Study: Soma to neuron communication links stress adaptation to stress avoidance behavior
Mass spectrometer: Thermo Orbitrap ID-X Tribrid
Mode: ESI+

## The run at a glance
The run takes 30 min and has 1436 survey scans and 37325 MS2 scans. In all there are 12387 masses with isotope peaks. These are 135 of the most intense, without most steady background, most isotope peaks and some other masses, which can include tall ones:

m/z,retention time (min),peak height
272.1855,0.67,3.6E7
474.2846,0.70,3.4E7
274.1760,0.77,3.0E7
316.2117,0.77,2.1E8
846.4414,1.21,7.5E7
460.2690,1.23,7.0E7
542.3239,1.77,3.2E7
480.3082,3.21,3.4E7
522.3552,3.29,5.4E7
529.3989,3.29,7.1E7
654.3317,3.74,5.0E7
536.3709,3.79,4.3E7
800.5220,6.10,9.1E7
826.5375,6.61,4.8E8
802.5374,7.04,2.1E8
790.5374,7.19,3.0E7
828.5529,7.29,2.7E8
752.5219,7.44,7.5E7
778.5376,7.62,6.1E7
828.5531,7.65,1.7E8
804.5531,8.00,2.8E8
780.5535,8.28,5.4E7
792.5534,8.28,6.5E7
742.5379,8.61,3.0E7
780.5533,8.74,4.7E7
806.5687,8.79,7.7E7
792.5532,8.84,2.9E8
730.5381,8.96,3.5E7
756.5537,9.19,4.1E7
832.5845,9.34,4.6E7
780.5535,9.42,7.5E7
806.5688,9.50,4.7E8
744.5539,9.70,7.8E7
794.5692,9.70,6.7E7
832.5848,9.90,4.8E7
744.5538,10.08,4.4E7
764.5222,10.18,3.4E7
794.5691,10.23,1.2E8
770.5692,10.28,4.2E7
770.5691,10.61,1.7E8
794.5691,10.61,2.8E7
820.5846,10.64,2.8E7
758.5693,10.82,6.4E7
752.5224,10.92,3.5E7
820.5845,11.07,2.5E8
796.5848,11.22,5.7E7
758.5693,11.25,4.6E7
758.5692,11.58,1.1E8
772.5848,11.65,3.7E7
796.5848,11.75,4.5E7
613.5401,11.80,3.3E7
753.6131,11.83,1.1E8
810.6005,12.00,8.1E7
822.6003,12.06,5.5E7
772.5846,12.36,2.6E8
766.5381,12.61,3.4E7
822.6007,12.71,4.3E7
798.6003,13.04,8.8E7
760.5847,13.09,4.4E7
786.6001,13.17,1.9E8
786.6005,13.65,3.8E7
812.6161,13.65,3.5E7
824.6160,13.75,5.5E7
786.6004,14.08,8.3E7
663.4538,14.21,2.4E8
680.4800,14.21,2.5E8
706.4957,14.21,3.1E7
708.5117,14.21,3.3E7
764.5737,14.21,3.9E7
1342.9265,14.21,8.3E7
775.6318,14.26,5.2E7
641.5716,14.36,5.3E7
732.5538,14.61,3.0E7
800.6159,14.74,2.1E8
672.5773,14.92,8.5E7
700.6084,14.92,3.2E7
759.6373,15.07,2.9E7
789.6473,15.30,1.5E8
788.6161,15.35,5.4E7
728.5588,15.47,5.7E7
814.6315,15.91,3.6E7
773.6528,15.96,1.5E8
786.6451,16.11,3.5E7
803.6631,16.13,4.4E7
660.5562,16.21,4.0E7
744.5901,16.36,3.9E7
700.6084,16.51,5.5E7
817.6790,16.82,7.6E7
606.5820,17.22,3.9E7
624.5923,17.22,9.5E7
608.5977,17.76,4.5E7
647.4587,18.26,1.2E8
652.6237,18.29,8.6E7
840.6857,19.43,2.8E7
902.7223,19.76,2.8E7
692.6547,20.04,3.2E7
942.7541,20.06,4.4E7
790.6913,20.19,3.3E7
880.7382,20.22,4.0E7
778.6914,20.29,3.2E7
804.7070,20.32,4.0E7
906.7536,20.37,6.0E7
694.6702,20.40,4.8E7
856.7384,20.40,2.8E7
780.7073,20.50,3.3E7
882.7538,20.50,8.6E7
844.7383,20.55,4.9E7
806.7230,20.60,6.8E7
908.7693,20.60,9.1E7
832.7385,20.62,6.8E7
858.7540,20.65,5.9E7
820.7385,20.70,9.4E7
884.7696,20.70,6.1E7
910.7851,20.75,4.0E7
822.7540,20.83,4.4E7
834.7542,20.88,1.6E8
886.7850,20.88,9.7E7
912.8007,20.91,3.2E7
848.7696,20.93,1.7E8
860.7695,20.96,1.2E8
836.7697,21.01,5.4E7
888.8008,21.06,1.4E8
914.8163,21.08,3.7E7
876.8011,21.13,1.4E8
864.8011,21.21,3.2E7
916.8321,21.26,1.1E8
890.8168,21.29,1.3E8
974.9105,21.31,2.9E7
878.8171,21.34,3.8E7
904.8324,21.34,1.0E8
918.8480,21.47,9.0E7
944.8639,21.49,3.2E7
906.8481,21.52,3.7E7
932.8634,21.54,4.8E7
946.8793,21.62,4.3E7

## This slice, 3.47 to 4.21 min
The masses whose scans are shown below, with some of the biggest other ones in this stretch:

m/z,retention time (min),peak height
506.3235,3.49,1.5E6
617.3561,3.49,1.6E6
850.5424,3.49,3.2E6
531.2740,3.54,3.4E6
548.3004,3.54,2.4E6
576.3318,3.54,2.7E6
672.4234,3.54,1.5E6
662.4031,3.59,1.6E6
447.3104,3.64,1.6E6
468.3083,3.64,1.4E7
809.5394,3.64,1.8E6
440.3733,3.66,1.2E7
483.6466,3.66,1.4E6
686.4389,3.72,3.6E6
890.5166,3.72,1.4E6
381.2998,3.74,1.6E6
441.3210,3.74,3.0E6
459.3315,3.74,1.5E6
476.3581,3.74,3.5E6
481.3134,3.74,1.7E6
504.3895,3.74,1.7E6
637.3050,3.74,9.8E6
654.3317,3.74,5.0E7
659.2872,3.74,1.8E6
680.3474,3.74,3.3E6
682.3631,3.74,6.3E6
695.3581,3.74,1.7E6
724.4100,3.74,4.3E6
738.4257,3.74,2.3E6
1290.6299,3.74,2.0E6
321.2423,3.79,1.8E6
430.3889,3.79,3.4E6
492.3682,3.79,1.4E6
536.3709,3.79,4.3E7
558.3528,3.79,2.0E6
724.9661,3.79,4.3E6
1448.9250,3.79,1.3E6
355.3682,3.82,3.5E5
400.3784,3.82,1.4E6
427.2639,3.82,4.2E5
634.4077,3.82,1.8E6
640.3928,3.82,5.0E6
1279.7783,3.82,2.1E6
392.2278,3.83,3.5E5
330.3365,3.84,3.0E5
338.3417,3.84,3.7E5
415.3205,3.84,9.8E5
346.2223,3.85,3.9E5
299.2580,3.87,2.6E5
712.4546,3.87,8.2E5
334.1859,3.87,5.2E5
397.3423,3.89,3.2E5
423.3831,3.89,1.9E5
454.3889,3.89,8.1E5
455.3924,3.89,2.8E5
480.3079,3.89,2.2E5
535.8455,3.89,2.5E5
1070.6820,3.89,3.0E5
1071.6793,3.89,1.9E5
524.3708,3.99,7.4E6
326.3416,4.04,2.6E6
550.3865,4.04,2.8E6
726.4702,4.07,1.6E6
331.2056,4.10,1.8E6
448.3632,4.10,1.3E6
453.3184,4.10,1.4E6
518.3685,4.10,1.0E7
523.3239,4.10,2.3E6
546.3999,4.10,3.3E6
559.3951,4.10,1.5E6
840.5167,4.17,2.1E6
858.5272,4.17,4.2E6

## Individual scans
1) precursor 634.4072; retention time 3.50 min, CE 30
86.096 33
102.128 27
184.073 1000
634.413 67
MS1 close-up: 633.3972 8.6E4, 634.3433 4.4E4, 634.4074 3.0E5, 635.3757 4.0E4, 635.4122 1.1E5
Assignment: Tentatively the lipid PC 24:2;O (C32H60NO9P, [M+H]+). Confidence 0.85.
Fragment ions: 634.413: C32H61NO9P+ precursor; 184.073: C5H15NO4P+

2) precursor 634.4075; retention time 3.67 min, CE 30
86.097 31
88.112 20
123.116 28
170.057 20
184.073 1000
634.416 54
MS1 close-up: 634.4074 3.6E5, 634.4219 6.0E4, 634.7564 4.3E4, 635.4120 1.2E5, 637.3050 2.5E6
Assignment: Tentatively the lipid PC 24:2;O (C32H60NO9P, [M+H]+). Confidence 0.85.
Fragment ions: 184.073: C5H15NO4P+

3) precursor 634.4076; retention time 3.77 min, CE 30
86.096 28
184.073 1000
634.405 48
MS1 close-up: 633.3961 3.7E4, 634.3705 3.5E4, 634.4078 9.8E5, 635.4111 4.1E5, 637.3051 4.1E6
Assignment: Probably PS 26:0, C32H62NO10P, as [M+H-H2O]+. Confidence 0.72.
Fragment ions: 634.405: C32H61NO9P+ precursor; 184.073: C5H15NO4P+

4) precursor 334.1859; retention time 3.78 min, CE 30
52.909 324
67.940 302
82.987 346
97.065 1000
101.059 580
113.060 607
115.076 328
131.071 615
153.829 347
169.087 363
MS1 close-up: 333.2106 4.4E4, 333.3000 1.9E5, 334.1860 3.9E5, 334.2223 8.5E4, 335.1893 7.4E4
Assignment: Likely formula C15H24O7 ([M+NH4]+, ion C15H28NO7+). Confidence 0.77.
Fragment ions: 131.071: C6H11O3+; 115.076: C6H11O2+; 113.060: C6H9O2+; 101.059: C5H9O2+; 97.065: C6H9O+

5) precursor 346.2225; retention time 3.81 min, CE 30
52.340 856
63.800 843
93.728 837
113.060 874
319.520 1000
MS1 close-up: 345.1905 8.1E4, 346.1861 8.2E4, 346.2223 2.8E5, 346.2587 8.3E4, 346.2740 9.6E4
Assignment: Composition C17H32NO6+; not identified further. A better scan would help confirm this. Much of the strong signal is not assigned to this ion.

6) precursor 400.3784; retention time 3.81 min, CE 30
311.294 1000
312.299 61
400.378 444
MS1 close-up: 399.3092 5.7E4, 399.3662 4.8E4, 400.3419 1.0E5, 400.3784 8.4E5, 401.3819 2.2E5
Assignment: Best ion formula, uncertain: C24H50NO3+. Confidence 0.82.
Possible structures for C24H50NO3 [M]+ (probability): 2-hydroxyethyl-dimethyl-(2-octadecanoyloxyethyl)azanium, CCCCCCCCCCCCCCCCCC(=O)OCC[N+](C)(C)CCO, p=0.10; not listed, p=0.90
Fragment ions: 400.378: C24H50NO3+ precursor; 311.294: C20H39O2+ (loss of C4H11NO)

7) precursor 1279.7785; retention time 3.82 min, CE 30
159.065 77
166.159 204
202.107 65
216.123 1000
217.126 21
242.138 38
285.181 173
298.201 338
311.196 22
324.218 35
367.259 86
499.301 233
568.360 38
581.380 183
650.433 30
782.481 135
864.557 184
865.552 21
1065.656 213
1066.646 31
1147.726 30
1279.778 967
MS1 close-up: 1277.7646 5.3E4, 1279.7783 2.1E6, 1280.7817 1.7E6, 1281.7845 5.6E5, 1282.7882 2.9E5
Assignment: Fragments with one fitting formula: 166.159 C11H20N+, 159.065 C7H11O4+.

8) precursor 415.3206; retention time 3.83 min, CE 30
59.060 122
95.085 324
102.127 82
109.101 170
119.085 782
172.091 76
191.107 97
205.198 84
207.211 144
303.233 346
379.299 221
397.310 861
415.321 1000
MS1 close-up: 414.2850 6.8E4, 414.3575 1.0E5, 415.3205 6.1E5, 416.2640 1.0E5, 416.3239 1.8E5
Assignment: Composition C27H43O3+; not identified further. Confidence 0.99.
Possible structures for C27H42O3 [M+H]+ (probability): 7-Nor-Ergosterolide, C=C(CCC(C)C1CCC2C3=C(CCC21C)C1(C)CCC(O)CC1C(=O)O3)C(C)C, p=0.28; CC(C)CCCC(C)C1CCC2C3C(=O)C(=O)C4=CC(O)CCC4(C)C3CCC12C, p=0.06; CC(C)=CCCC(C)C1CCC2C1(C)CCC1C23C=CC2(CC(O)CCC12C)OO3, p=0.05; CC(C)CCCC(C)C1CCC2C3C(=O)C=C4CC(O)CCC4(C)C3C(=O)CC12C (in silico), p=0.03; not listed, p=0.58
Fragment ions: 415.321: C27H43O3+ precursor; 397.310: C27H41O2+ (loss of H2O); 379.299: C27H39O+ (loss of 2 H2O); 207.211: C15H27+; 191.107: C12H15O2+; 119.085: C9H11+; 109.101: C8H13+; 95.085: C7H11+

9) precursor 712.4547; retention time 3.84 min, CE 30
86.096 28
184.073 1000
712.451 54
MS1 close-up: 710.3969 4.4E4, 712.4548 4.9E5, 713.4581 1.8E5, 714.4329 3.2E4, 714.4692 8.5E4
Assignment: Best ion formula, uncertain: C38H67NO9P+. Confidence 0.58.
Fragment ions: 712.451: C38H67NO9P+ precursor; 184.073: C5H15NO4P+

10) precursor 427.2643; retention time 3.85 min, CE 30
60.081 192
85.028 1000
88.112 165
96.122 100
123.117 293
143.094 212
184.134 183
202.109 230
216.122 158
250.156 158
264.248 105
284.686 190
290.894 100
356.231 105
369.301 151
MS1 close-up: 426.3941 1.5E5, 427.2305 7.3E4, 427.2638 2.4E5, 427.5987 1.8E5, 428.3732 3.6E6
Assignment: Fragments with one fitting formula: 123.117 C9H15+, 88.112 C5H14N+, 85.028 C4H5O2+, 60.081 C3H10N+. Often a marker: 85.028 (the acylcarnitine marker); isomers are possible. Candidate ion formulas, none certain: C18H39N2O9+, score 0.09. The spectrum may be mixed.

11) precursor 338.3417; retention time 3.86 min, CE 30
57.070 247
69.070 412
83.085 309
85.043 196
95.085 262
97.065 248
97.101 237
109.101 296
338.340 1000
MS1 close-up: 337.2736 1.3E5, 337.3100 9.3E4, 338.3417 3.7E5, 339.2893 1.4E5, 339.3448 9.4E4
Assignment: Composition C22H44NO+; not identified further. Confidence 1.00.
Fragment ions: 338.340: C22H44NO+ precursor; 109.101: C8H13+; 97.101: C7H13+; 97.065: C6H9O+; 95.085: C7H11+; 83.085: C6H11+; 69.070: C5H9+; 57.070: C4H9+

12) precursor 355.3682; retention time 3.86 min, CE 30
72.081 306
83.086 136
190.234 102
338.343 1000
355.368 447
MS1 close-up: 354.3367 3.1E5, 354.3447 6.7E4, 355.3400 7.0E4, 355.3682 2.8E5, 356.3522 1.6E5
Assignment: Likely formula C22H46N2O ([M+H]+, ion C22H47N2O+).

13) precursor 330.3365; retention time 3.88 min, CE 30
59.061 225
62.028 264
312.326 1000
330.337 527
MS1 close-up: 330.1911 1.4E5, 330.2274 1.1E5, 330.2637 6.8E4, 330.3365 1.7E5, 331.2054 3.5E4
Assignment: Composition C20H44NO2+; not identified further. Confidence 0.99.
Fragment ions: 330.337: C20H44NO2+ precursor; 312.326: C20H42NO+ (loss of H2O)

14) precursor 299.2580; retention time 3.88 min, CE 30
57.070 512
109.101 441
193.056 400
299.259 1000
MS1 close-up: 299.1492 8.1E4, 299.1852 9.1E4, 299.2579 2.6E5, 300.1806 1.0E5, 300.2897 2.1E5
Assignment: Composition C18H35O3+; not identified further. Confidence 0.95.
Possible structures for C18H34O3 [M+H]+ (probability): 5-Ketostearic acid, CCCCCCCCCCCCCC(=O)CCCC(=O)O, p=0.09; methyl 10-oxoheptadecanoate, CCCCCCCC(=O)CCCCCCCCC(=O)OC, p=0.06; not listed, p=0.85
Fragment ions: 299.259: C18H35O3+ precursor; 109.101: C8H13+ (loss of C10H22O3); 57.070: C4H9+

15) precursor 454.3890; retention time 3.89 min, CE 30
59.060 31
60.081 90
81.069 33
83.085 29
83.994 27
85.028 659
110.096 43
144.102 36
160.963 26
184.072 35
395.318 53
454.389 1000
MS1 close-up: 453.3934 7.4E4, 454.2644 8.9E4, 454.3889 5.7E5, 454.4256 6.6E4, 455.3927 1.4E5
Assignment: Composition C27H52NO4+; not identified further. Confidence 1.00.
Fragment ions: 454.389: C27H52NO4+ precursor; 144.102: C7H14NO2+; 110.096: C7H12N+; 85.028: C4H5O2+; 83.085: C6H11+; 81.069: C6H9+; 60.081: C3H10N+

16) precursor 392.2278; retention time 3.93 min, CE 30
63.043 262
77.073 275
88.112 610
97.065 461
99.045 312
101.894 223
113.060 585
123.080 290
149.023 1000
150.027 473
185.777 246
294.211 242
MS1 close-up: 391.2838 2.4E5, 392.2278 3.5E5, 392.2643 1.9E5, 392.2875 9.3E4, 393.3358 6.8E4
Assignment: Best ion formula, uncertain: C18H34NO8+. Confidence 0.69. The spectrum may be mixed.
Fragment ions: 149.023: C8H5O3+; 123.080: C8H11O+; 113.060: C6H9O2+; 99.045: C5H7O2+; 97.065: C6H9O+

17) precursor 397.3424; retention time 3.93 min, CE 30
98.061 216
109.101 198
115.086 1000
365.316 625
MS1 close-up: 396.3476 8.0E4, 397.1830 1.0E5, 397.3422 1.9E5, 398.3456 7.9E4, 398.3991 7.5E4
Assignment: Best ion formula, uncertain: C23H45N2O3+. Confidence 0.85. The spectrum may be mixed.
Fragment ions: 365.316: C22H41N2O2+ (loss of CH4O); 115.086: C5H11N2O+; 109.101: C8H13+; 98.061: C5H8NO+

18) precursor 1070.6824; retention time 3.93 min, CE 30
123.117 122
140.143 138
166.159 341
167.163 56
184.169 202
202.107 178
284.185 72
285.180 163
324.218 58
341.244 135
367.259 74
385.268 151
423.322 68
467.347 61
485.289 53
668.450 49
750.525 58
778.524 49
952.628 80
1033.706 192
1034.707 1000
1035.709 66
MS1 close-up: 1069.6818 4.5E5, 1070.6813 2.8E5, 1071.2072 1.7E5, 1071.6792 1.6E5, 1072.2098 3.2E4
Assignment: Fragments with one fitting formula: 166.159 C11H20N+, 140.143 C9H18N+, 123.117 C9H15+.

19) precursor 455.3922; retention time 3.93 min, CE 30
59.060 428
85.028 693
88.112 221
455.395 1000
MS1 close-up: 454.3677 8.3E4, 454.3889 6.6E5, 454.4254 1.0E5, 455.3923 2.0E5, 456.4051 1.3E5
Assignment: Best ion formula, uncertain: C27H52NO4+. What was isolated is the M+1 isotope of that ion. Confidence 0.89.

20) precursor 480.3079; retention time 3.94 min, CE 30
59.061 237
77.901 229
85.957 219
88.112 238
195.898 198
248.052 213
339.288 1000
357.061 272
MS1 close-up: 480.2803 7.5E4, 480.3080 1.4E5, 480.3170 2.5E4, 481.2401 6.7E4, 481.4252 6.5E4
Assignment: Probably LPE 18:1, C23H46NO7P, as [M+H]+. Much of the strong signal is not assigned to this ion. The spectrum may be mixed.

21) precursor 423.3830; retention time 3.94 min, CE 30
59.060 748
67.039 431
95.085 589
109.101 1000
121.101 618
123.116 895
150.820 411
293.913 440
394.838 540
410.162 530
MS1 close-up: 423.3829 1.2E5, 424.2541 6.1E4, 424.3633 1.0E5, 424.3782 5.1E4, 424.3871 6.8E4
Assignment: Composition C27H51O3+; not identified further. A better scan would help confirm this. Confidence 0.96. The spectrum may be mixed.
Fragment ions: 123.116: C9H15+; 121.101: C9H13+; 109.101: C8H13+; 95.085: C7H11+

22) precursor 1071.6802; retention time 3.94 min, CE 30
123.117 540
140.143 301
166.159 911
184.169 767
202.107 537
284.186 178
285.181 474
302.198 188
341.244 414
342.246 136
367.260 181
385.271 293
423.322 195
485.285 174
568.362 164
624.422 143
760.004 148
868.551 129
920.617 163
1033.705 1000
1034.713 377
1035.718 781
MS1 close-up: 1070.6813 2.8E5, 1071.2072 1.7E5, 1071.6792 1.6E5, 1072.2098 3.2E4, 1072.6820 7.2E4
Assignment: Fragments with one fitting formula: 166.159 C11H20N+, 140.143 C9H18N+, 123.117 C9H15+. The spectrum may be mixed.

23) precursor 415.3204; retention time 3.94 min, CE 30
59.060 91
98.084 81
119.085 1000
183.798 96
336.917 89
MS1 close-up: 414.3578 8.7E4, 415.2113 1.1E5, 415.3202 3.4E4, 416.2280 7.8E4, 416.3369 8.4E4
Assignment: Best ion formula, uncertain: C27H43O3+. Confidence 0.52. The spectrum may be mixed.
Fragment ions: 119.085: C9H11+

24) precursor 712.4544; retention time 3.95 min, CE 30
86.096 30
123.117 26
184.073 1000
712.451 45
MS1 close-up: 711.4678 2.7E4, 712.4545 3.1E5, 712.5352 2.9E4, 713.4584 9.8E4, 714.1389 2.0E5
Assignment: Best ion formula, uncertain: C38H67NO9P+. Confidence 0.58.
Fragment ions: 712.451: C38H67NO9P+ precursor; 184.073: C5H15NO4P+

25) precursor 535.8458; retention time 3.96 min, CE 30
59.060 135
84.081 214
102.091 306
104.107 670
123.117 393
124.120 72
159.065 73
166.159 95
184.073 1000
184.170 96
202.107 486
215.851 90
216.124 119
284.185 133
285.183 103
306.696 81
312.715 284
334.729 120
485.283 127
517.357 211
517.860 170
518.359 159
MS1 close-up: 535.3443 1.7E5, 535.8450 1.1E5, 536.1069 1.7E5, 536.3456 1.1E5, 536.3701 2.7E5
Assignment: Fragments with one fitting formula: 159.065 C7H11O4+, 123.117 C9H15+, 104.107 C5H14NO+, 102.091 C5H12NO+, 84.081 C5H10N+, 59.060 C2H7N2+. Often a marker: 104.107 (choline), 84.081 (lysine or pipecolate immonium); isomers are possible. The spectrum may be mixed.

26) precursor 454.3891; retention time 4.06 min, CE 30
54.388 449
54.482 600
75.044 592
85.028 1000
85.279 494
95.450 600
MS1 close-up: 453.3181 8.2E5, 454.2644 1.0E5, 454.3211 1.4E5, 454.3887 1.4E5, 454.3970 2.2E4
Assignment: Best ion formula, uncertain: C27H52NO4+. A better scan would help confirm this. The spectrum may be mixed.

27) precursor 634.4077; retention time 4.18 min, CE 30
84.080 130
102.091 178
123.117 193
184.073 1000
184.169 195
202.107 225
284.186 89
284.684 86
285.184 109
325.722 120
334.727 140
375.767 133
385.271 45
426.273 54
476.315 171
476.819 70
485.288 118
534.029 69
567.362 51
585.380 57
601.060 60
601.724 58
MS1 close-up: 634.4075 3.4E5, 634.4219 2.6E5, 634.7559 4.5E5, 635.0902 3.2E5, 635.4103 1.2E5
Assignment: Best ion formula, uncertain: C32H61NO9P+. Confidence 0.56. The spectrum may be mixed.
Fragment ions: 485.288: C25H44NO6P+•; 385.271: C18H42O6P+; 285.184: C19H25O2+; 284.186: C15H26NO4+; 202.107: C9H16NO4+; 184.169: C11H22NO+; 184.073: C5H15NO4P+; 123.117: C9H15+; 102.091: C5H12NO+; 84.080: C5H10N+

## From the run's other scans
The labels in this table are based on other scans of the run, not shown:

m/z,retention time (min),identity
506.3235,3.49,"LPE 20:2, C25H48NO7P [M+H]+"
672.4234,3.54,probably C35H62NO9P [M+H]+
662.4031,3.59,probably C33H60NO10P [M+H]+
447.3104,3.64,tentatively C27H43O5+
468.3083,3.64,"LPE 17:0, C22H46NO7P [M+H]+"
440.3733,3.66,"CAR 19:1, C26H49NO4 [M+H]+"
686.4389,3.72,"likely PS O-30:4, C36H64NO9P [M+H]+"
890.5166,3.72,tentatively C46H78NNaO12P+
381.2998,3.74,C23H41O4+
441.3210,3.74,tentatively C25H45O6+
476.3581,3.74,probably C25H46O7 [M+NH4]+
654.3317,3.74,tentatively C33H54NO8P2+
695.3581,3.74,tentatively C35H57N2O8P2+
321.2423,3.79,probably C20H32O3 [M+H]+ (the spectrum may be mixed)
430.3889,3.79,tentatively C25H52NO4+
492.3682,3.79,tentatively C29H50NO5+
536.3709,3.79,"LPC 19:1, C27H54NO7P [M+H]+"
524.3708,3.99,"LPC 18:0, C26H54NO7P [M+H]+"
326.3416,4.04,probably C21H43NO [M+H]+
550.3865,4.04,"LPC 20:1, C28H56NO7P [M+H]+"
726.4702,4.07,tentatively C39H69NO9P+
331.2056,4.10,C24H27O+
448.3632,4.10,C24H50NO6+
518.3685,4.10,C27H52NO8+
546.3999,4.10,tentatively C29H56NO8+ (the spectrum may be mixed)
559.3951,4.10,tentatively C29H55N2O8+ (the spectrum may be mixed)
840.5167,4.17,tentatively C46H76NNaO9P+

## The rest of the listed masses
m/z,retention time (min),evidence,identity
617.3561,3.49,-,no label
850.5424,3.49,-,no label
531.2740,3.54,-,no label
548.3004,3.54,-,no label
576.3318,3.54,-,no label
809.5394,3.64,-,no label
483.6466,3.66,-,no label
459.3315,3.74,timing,probably [M+H]+ of the molecule that gives 476.3581 (C25H46O7)
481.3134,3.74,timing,probably [M+Na]+ of the molecule that gives 476.3581 (C25H46O7)
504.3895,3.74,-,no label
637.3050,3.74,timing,probably [M+H]+ of the molecule that gives 654.3317 (tentatively C33H50O8P2)
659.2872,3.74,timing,probably [M+Na]+ of the molecule that gives 654.3317 (tentatively C33H50O8P2)
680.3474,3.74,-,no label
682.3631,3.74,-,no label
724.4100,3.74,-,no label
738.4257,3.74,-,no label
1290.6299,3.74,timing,probably [2M+NH4]+ of the molecule that gives 654.3317 (tentatively C33H50O8P2)
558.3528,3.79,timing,probably [M+Na]+ of the molecule that gives 536.3709 (LPC 19:1)
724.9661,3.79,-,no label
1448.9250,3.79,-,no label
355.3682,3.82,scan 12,probably C22H46N2O [M+H]+
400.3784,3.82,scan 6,tentatively C24H50NO3+
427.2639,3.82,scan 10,no label
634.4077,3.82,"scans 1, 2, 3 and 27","likely PS 26:0, C32H62NO10P [M+H-H2O]+"
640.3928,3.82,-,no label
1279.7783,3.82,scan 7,no label
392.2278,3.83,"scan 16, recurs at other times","tentatively C18H34NO8+ (the spectrum may be mixed) (perhaps background, or a peak's tail)"
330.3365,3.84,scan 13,C20H44NO2+
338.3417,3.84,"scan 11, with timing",probably [M+H-NH3]+ of the molecule that gives 355.3682 (C22H46N2O)
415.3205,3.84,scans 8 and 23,C27H43O3+
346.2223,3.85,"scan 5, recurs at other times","probably C17H32NO6+ (the spectrum may be mixed) (perhaps background, or a peak's tail)"
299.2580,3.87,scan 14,C18H35O3+
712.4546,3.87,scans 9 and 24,tentatively C38H67NO9P+
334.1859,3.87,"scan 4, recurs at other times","probably C15H24O7 [M+NH4]+ (perhaps background, or a peak's tail)"
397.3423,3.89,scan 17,tentatively C23H45N2O3+ (the spectrum may be mixed)
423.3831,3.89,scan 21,probably C27H51O3+ (the spectrum may be mixed)
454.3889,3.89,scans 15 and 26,C27H52NO4+
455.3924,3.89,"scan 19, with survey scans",probably an isotope peak of 454.3889
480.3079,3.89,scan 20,"likely LPE 18:1, C23H46NO7P [M+H]+ (the spectrum may be mixed)"
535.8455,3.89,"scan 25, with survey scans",probably an isotope peak of 535.3442
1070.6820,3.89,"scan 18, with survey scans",probably an isotope peak of 1069.6815
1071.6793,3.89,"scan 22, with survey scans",probably an isotope peak of 1069.6815
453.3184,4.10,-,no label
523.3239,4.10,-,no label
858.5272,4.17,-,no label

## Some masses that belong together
- At 3.74 min, 3 masses probably come from one molecule, C25H46O7: 476.3581 [M+NH4]+, 459.3315 [M+H]+ and 481.3134 [M+Na]+.
- At 3.74 min, 4 masses probably come from one molecule, C33H50O8P2: 654.3317 [M+NH4]+, 637.3050 [M+H]+, 659.2872 [M+Na]+ and 1290.6299 [2M+NH4]+.
- At 3.79 min, 2 masses probably come from one molecule, LPC 19:1 (C27H54NO7P): 536.3709 [M+H]+ and 558.3528 [M+Na]+.
- At 3.82 min, 2 masses probably come from one molecule, C22H46N2O: 355.3682 [M+H]+ and 338.3417 [M+H-NH3]+.